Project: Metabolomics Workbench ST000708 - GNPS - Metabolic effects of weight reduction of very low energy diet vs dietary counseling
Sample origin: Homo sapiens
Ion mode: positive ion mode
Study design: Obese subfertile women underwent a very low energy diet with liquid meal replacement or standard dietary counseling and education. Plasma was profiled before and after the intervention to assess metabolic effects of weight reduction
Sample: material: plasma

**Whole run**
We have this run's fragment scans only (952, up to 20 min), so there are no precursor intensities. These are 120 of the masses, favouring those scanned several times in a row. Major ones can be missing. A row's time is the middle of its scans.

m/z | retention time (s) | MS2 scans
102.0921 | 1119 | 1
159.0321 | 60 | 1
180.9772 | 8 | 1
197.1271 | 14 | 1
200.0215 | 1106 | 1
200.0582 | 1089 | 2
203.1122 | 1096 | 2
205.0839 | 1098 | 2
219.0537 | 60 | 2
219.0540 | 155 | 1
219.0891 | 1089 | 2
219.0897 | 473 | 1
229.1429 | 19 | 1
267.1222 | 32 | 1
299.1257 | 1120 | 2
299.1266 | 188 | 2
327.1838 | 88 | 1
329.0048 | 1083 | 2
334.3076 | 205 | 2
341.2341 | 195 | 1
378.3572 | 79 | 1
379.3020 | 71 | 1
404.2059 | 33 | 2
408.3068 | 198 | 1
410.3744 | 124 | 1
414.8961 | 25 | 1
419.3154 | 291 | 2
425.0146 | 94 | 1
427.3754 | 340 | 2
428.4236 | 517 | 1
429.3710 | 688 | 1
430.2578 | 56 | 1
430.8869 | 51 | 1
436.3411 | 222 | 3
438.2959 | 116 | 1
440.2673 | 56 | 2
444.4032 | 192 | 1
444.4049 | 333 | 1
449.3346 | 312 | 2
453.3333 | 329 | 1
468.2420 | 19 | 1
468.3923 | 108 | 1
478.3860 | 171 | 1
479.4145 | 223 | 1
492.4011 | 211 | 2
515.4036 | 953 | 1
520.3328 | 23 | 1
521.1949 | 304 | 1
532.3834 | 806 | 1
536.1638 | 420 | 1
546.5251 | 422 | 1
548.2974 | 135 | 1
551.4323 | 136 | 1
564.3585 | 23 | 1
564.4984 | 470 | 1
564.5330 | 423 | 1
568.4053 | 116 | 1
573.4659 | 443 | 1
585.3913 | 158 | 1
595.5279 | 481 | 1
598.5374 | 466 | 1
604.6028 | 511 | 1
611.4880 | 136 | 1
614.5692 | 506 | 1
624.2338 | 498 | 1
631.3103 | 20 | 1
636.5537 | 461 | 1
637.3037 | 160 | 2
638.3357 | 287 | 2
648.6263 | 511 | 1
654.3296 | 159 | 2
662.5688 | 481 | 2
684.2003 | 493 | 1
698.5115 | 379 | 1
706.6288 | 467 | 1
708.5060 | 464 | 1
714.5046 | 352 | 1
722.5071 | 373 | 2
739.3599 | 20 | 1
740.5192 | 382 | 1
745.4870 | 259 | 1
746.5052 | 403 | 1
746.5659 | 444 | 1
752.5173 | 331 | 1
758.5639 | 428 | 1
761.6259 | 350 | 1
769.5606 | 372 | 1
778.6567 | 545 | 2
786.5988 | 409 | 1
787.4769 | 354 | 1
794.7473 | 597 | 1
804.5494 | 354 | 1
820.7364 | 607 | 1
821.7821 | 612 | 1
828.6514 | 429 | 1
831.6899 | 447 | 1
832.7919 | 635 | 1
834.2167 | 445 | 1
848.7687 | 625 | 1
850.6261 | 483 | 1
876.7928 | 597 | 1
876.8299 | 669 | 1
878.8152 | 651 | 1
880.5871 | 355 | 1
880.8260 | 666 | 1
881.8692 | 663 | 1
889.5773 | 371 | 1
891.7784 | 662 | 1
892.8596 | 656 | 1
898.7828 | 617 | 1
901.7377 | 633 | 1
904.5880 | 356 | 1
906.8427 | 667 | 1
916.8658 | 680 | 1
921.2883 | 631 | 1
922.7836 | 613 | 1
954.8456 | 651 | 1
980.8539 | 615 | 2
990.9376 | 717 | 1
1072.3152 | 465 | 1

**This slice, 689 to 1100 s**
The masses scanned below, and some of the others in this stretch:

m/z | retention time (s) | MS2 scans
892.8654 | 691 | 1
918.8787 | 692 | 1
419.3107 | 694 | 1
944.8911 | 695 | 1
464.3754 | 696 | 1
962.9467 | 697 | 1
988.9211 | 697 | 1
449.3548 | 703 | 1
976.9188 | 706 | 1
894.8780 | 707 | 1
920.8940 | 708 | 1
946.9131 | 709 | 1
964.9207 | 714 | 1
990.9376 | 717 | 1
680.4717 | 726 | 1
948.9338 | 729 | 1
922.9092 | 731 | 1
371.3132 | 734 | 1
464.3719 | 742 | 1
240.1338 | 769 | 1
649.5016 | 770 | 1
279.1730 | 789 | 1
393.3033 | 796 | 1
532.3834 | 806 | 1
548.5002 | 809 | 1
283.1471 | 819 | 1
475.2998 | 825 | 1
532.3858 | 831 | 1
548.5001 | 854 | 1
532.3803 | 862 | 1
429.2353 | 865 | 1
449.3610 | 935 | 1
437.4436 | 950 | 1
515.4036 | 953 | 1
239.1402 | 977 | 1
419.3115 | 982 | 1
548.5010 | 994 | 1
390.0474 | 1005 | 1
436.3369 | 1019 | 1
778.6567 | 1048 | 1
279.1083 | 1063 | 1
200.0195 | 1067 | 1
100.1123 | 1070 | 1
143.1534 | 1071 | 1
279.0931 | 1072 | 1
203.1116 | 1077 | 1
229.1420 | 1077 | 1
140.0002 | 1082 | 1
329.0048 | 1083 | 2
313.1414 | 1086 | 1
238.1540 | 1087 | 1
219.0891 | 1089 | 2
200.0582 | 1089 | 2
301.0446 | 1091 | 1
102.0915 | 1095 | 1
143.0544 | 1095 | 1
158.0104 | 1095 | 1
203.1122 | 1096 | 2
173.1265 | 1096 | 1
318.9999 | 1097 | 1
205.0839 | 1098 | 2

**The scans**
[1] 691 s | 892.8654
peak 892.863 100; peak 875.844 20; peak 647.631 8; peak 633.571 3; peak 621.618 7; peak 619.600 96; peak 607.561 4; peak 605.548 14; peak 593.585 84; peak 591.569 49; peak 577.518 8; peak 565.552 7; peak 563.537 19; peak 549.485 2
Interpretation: C57H110O5, [M+NH4]+: TG O-54:1 or an isomer (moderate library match). Only the total of carbons and double bonds is known. Belongs to ether triacylglycerol.
Assigned peaks:
  892.863 = precursor
  647.631 = C43H83O3+
  621.618 = C41H81O3+
  619.600 = C41H79O3+
  607.561 = C39H75O4+
  593.585 = C39H77O3+
  591.569 = C39H75O3+
  563.537 = C37H71O3+

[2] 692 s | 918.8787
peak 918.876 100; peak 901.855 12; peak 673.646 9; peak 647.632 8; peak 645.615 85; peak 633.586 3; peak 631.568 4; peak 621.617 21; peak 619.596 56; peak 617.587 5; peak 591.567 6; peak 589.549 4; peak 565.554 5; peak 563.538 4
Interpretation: Likely formula C59H112O5 ([M+NH4]+, ion C59H116NO5+). Confidence 0.97. Class: Glycerolipids.
Assigned peaks:
  918.876 = precursor
  901.855 = C59H113O5+ (loss of NH3)
  673.646 = C45H85O3+
  647.632 = C43H83O3+
  645.615 = C43H81O3+
  621.617 = C41H81O3+
  617.587 = C41H77O3+
  591.567 = C39H75O3+
  565.554 = C37H73O3+
  563.538 = C37H71O3+

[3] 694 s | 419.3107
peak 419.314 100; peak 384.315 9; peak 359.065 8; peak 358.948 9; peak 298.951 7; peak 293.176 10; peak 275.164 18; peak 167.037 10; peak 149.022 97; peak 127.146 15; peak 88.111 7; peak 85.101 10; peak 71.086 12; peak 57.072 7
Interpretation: Fragments with one fitting formula: 88.111 C5H14N+, 85.101 C6H13+.

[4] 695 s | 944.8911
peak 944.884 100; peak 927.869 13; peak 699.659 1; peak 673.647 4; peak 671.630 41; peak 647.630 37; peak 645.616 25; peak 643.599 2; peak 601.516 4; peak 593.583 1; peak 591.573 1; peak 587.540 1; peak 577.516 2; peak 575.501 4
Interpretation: Losses from the precursor: NH3 to 927.869. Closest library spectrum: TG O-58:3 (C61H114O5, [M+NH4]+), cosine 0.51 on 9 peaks; too weak to name it.

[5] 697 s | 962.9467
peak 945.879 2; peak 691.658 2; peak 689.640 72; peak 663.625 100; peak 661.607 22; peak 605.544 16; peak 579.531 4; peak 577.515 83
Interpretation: Ion formula probably C62H124NO5+.

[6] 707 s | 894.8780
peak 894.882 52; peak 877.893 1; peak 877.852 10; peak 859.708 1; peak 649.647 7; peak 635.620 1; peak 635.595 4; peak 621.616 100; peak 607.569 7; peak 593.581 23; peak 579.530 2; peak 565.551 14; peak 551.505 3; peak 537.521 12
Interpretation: Ion formula probably C57H116NO5+.
Assigned peaks:
  894.882 = precursor
  877.852 = C57H113O5+ (loss of NH3)
  649.647 = C43H85O3+
  621.616 = C41H81O3+
  565.551 = C37H73O3+
  537.521 = C35H69O3+

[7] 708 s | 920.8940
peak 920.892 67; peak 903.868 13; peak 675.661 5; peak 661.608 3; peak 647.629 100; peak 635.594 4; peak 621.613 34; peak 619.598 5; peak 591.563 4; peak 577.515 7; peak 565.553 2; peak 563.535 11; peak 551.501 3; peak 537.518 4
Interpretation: Ion formula probably C59H118NO5+.
Assigned peaks:
  920.892 = precursor
  903.868 = C59H115O5+ (loss of NH3)
  675.661 = C45H87O3+
  647.629 = C43H83O3+
  621.613 = C41H81O3+
  619.598 = C41H79O3+

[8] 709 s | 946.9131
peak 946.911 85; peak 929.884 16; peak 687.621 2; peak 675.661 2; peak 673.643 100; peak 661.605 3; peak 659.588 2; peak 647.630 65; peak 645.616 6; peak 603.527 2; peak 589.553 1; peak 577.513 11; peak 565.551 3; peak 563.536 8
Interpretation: The ion is C61H120NO5+.

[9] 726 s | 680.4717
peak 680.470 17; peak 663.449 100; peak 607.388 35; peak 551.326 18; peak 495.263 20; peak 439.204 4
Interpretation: Tentative formulas, best first: C35H70NO9S+ 0.48.

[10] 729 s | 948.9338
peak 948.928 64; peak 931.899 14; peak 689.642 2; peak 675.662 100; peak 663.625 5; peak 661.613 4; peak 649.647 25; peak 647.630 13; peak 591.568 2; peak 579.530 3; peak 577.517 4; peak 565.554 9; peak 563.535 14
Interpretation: Ion formula probably C61H122NO5+.
Assigned peaks:
  948.928 = precursor
  931.899 = C61H119O5+ (loss of NH3)
  675.662 = C45H87O3+
  663.625 = C43H83O4+
  649.647 = C43H85O3+
  647.630 = C43H83O3+
  565.554 = C37H73O3+
  563.535 = C37H71O3+

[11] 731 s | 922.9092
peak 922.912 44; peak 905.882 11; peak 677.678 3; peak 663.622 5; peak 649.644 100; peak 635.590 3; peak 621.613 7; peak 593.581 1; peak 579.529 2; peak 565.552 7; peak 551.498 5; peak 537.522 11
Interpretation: The ion is C59H120NO5+.

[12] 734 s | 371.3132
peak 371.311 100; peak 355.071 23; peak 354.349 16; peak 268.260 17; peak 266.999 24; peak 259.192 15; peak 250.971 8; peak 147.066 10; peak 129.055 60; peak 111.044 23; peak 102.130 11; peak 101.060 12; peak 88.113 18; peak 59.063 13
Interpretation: Fragments with one fitting formula: 129.055 C6H9O3+, 111.044 C6H7O2+, 101.060 C5H9O2+.

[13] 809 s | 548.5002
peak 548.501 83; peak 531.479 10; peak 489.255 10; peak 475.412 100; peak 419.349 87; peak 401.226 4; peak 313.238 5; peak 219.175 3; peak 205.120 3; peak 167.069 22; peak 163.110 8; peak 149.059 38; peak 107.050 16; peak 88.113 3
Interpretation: [M+NH4]+ of C35H62O3; probably Irganox 1076, CCCCCCCCCCCCCCCCCCOC(=O)CCc1cc(C(C)(C)C)c(O)c(C(C)(C)C)c1 or a near isomer. Confidence 0.87. Class: Fatty Acyls.
Assigned peaks:
  548.501 = precursor
  475.412 = C31H55O3+ (loss of C4H11N)
  419.349 = C27H47O3+
  167.069 = C9H11O3+
  163.110 = C11H15O+
  149.059 = C9H9O2+
Structure candidates for C35H62O3 [M+NH4]+, most likely first:
  38% Irganox 1076, CCCCCCCCCCCCCCCCCCOC(=O)CCc1cc(C(C)(C)C)c(O)c(C(C)(C)C)c1
  3% octadecyl 3-(2,3-ditert-butyl-4-hydroxyphenyl)propanoate, CCCCCCCCCCCCCCCCCCOC(=O)CCc1ccc(O)c(C(C)(C)C)c1C(C)(C)C
  59% none of these

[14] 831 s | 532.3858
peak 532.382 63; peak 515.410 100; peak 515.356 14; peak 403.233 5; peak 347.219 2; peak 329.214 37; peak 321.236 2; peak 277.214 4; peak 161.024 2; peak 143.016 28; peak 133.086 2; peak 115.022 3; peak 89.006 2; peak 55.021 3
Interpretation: Ion formula probably C28H54NO8+. A better scan would help confirm this.

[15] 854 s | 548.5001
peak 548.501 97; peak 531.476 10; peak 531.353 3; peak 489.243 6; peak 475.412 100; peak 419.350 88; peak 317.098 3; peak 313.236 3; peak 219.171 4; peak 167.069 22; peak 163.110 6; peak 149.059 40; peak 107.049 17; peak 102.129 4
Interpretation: [M+NH4]+ of C35H62O3; probably Irganox 1076, CCCCCCCCCCCCCCCCCCOC(=O)CCc1cc(C(C)(C)C)c(O)c(C(C)(C)C)c1 or a near isomer. Confidence 0.87. Class: Fatty Acyls.
Assigned peaks:
  548.501 = precursor
  531.476 = C35H63O3+ (loss of NH3)
  475.412 = C31H55O3+ (loss of C4H11N)
  419.350 = C27H47O3+
  167.069 = C9H11O3+
  149.059 = C9H9O2+
  107.049 = C7H7O+
Structure candidates for C35H62O3 [M+NH4]+, most likely first:
  39% Irganox 1076, CCCCCCCCCCCCCCCCCCOC(=O)CCc1cc(C(C)(C)C)c(O)c(C(C)(C)C)c1
  3% octadecyl 3-(2,3-ditert-butyl-4-hydroxyphenyl)propanoate, CCCCCCCCCCCCCCCCCCOC(=O)CCc1ccc(O)c(C(C)(C)C)c1C(C)(C)C
  58% none of these

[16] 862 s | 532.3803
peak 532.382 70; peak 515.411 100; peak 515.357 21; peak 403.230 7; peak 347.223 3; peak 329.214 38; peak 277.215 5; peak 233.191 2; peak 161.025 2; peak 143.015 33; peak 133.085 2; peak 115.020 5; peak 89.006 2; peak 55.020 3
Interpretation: Ion formula probably C28H54NO8+.

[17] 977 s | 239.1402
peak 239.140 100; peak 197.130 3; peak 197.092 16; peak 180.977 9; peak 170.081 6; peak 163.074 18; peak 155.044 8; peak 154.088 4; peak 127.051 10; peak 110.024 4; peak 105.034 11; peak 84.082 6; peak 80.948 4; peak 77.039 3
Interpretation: Losses from the precursor: C2H2O to 197.130. Fragments with one fitting formula: 170.081 C8H12NO3+.

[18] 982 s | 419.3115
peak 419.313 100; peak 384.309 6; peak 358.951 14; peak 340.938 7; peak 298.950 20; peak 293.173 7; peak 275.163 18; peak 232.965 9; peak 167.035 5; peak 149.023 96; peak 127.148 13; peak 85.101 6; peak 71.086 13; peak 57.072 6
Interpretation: Fragments with one fitting formula: 127.148 C9H19+, 85.101 C6H13+. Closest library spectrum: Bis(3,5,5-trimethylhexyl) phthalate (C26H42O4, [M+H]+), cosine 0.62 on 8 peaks; too weak to name it.

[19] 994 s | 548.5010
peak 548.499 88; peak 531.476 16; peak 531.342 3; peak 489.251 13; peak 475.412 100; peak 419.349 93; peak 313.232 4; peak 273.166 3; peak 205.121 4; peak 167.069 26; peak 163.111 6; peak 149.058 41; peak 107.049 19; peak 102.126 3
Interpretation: [M+NH4]+ of C35H62O3; probably Irganox 1076, CCCCCCCCCCCCCCCCCCOC(=O)CCc1cc(C(C)(C)C)c(O)c(C(C)(C)C)c1 or a near isomer. Confidence 0.87. Class: Fatty Acyls.
Assigned peaks:
  548.499 = precursor
  531.476 = C35H63O3+ (loss of NH3)
  475.412 = C31H55O3+ (loss of C4H11N)
  419.349 = C27H47O3+
  167.069 = C9H11O3+
  163.111 = C11H15O+
  149.058 = C9H9O2+
  107.049 = C7H7O+
Structure candidates for C35H62O3 [M+NH4]+, most likely first:
  38% Irganox 1076, CCCCCCCCCCCCCCCCCCOC(=O)CCc1cc(C(C)(C)C)c(O)c(C(C)(C)C)c1
  3% octadecyl 3-(2,3-ditert-butyl-4-hydroxyphenyl)propanoate, CCCCCCCCCCCCCCCCCCOC(=O)CCc1ccc(O)c(C(C)(C)C)c1C(C)(C)C
  59% none of these

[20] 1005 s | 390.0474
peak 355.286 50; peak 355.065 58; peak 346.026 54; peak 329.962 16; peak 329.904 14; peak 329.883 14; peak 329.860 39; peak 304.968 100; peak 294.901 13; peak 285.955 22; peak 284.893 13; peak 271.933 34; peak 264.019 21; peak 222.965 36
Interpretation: Reads as inorganic or metal-containing ion. Confidence 0.80.

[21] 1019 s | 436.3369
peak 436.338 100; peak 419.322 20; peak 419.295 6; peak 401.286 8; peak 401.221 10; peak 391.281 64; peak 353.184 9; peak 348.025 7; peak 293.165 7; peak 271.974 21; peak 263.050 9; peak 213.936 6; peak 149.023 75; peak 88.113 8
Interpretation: Losses from the precursor: C2H7N to 391.281.

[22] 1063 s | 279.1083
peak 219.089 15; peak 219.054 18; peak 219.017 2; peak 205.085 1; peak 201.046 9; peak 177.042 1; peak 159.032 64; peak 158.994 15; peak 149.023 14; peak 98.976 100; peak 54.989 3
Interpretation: Reads as metal adduct ion. Confidence 0.79.

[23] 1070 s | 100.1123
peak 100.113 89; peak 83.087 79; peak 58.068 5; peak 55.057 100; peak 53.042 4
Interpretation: The ion is C6H14N+.

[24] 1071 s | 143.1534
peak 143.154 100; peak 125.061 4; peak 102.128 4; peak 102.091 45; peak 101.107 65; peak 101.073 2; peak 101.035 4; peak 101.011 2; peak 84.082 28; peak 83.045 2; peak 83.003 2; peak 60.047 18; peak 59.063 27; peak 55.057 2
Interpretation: Ion formula probably C8H19N2+. This spectrum alone may not be enough to confirm it.

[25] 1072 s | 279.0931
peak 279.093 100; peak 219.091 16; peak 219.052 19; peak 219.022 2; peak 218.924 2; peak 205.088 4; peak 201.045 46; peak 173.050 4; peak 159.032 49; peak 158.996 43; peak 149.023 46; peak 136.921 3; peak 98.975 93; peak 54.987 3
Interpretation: The ion is C18H16OP+. Much of the strong signal is not assigned to this ion.

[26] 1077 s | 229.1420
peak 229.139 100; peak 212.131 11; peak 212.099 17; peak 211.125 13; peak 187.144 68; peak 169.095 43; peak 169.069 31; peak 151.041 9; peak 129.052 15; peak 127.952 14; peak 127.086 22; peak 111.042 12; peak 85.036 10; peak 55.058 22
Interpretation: Not annotated.

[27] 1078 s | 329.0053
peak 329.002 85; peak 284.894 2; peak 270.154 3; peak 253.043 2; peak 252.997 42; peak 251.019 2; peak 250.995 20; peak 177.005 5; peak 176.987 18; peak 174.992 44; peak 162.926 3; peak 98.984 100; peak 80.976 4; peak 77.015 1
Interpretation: Tentative formulas, best first: C9H12N2NaO6P2+ 0.12.

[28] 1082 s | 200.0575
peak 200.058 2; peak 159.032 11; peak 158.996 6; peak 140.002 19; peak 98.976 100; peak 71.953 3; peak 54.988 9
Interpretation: Probably not a sample metabolite as such: calcium adduct ion, CaC7H14NO3+. Confidence 0.58.

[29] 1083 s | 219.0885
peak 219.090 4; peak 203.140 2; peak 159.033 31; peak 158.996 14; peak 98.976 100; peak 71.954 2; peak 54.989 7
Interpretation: Reads as metal adduct ion. Confidence 0.71.

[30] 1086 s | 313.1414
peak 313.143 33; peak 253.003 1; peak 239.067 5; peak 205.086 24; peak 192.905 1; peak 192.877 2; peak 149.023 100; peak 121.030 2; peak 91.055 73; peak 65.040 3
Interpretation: [M+H]+ of C19H20O4; probably Benzyl butyl phthalate, CCCCOC(=O)c1ccccc1C(=O)OCc1ccccc1 or a near isomer. Confidence 0.79. Class: Benzene and substituted derivatives. A better scan would help confirm this.
Assigned peaks:
  313.143 = precursor
  205.086 = C12H13O3+
  149.023 = C8H5O3+
  91.055 = C7H7+

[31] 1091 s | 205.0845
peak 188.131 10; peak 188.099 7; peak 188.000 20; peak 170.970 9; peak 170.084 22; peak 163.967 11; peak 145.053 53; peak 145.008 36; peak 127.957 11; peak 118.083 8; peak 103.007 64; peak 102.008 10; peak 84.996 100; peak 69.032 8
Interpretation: Probably not a sample metabolite as such: calcium adduct ion, CaC6H17N2O3+. Confidence 0.74.

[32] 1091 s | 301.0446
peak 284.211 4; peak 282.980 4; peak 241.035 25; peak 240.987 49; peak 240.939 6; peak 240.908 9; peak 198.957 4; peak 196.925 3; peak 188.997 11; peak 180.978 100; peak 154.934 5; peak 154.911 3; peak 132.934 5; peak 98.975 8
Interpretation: Reads as inorganic or metal-containing ion. Confidence 0.80.

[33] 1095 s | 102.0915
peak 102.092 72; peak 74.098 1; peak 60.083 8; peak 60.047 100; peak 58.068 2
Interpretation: Ion formula probably C5H12NO+.

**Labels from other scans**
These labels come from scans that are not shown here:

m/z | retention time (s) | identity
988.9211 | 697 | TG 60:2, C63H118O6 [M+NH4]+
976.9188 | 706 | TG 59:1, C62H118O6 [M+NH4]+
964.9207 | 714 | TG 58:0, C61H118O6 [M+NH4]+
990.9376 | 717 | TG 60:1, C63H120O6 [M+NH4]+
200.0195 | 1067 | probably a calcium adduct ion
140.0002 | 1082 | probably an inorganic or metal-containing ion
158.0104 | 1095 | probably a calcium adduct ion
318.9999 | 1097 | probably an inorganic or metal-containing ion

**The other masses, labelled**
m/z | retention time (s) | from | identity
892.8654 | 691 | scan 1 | tentatively TG O-54:1 or an isomer, C57H110O5 [M+NH4]+
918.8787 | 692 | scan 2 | probably C59H112O5 [M+NH4]+
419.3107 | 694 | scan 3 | unassigned
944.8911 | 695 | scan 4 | unassigned
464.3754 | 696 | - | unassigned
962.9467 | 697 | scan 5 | tentatively C62H124NO5+
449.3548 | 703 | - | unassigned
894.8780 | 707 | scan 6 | tentatively C57H116NO5+
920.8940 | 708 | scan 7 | tentatively C59H118NO5+
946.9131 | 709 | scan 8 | probably C61H120NO5+
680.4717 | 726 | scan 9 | unassigned
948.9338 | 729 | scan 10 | tentatively C61H122NO5+
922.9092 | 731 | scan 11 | probably C59H120NO5+
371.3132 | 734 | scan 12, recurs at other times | unassigned (perhaps background, or a peak's tail)
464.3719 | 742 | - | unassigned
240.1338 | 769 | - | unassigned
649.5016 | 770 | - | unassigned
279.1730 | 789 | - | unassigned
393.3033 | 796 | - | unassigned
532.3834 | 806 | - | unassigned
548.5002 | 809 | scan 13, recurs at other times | likely Irganox 1076 or an isomer, C35H62O3 [M+NH4]+, usually a lab contaminant (perhaps background, or a peak's tail)
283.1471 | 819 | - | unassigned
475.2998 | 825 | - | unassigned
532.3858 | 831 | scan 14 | tentatively C28H54NO8+
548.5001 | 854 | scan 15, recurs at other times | likely Irganox 1076 or an isomer, C35H62O3 [M+NH4]+, usually a lab contaminant (perhaps background, or a peak's tail)
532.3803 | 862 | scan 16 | tentatively C28H54NO8+
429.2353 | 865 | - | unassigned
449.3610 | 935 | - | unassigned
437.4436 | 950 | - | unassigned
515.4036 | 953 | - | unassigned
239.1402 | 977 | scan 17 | unassigned
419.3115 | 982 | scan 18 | unassigned
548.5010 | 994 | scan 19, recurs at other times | likely Irganox 1076 or an isomer, C35H62O3 [M+NH4]+, usually a lab contaminant (perhaps background, or a peak's tail)
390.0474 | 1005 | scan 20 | probably an inorganic or metal-containing ion
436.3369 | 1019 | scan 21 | unassigned
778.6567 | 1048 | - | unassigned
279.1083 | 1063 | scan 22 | probably a metal adduct ion
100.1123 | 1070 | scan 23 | probably C6H14N+
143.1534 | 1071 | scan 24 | tentatively C8H19N2+
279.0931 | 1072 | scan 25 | probably C18H16OP+ (the spectrum may be mixed)
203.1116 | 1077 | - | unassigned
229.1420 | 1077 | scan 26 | unassigned
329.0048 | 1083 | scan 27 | unassigned
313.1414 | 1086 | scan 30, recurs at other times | likely Benzyl butyl phthalate or an isomer, C19H20O4 [M+H]+, usually a lab contaminant (perhaps background, or a peak's tail)
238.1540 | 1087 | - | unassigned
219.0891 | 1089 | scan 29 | probably a metal adduct ion
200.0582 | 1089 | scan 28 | probably a calcium adduct ion
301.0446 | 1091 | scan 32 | probably an inorganic or metal-containing ion
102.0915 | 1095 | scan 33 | tentatively C5H12NO+
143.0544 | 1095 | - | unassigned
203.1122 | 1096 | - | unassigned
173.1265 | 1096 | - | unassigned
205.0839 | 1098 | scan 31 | probably a calcium adduct ion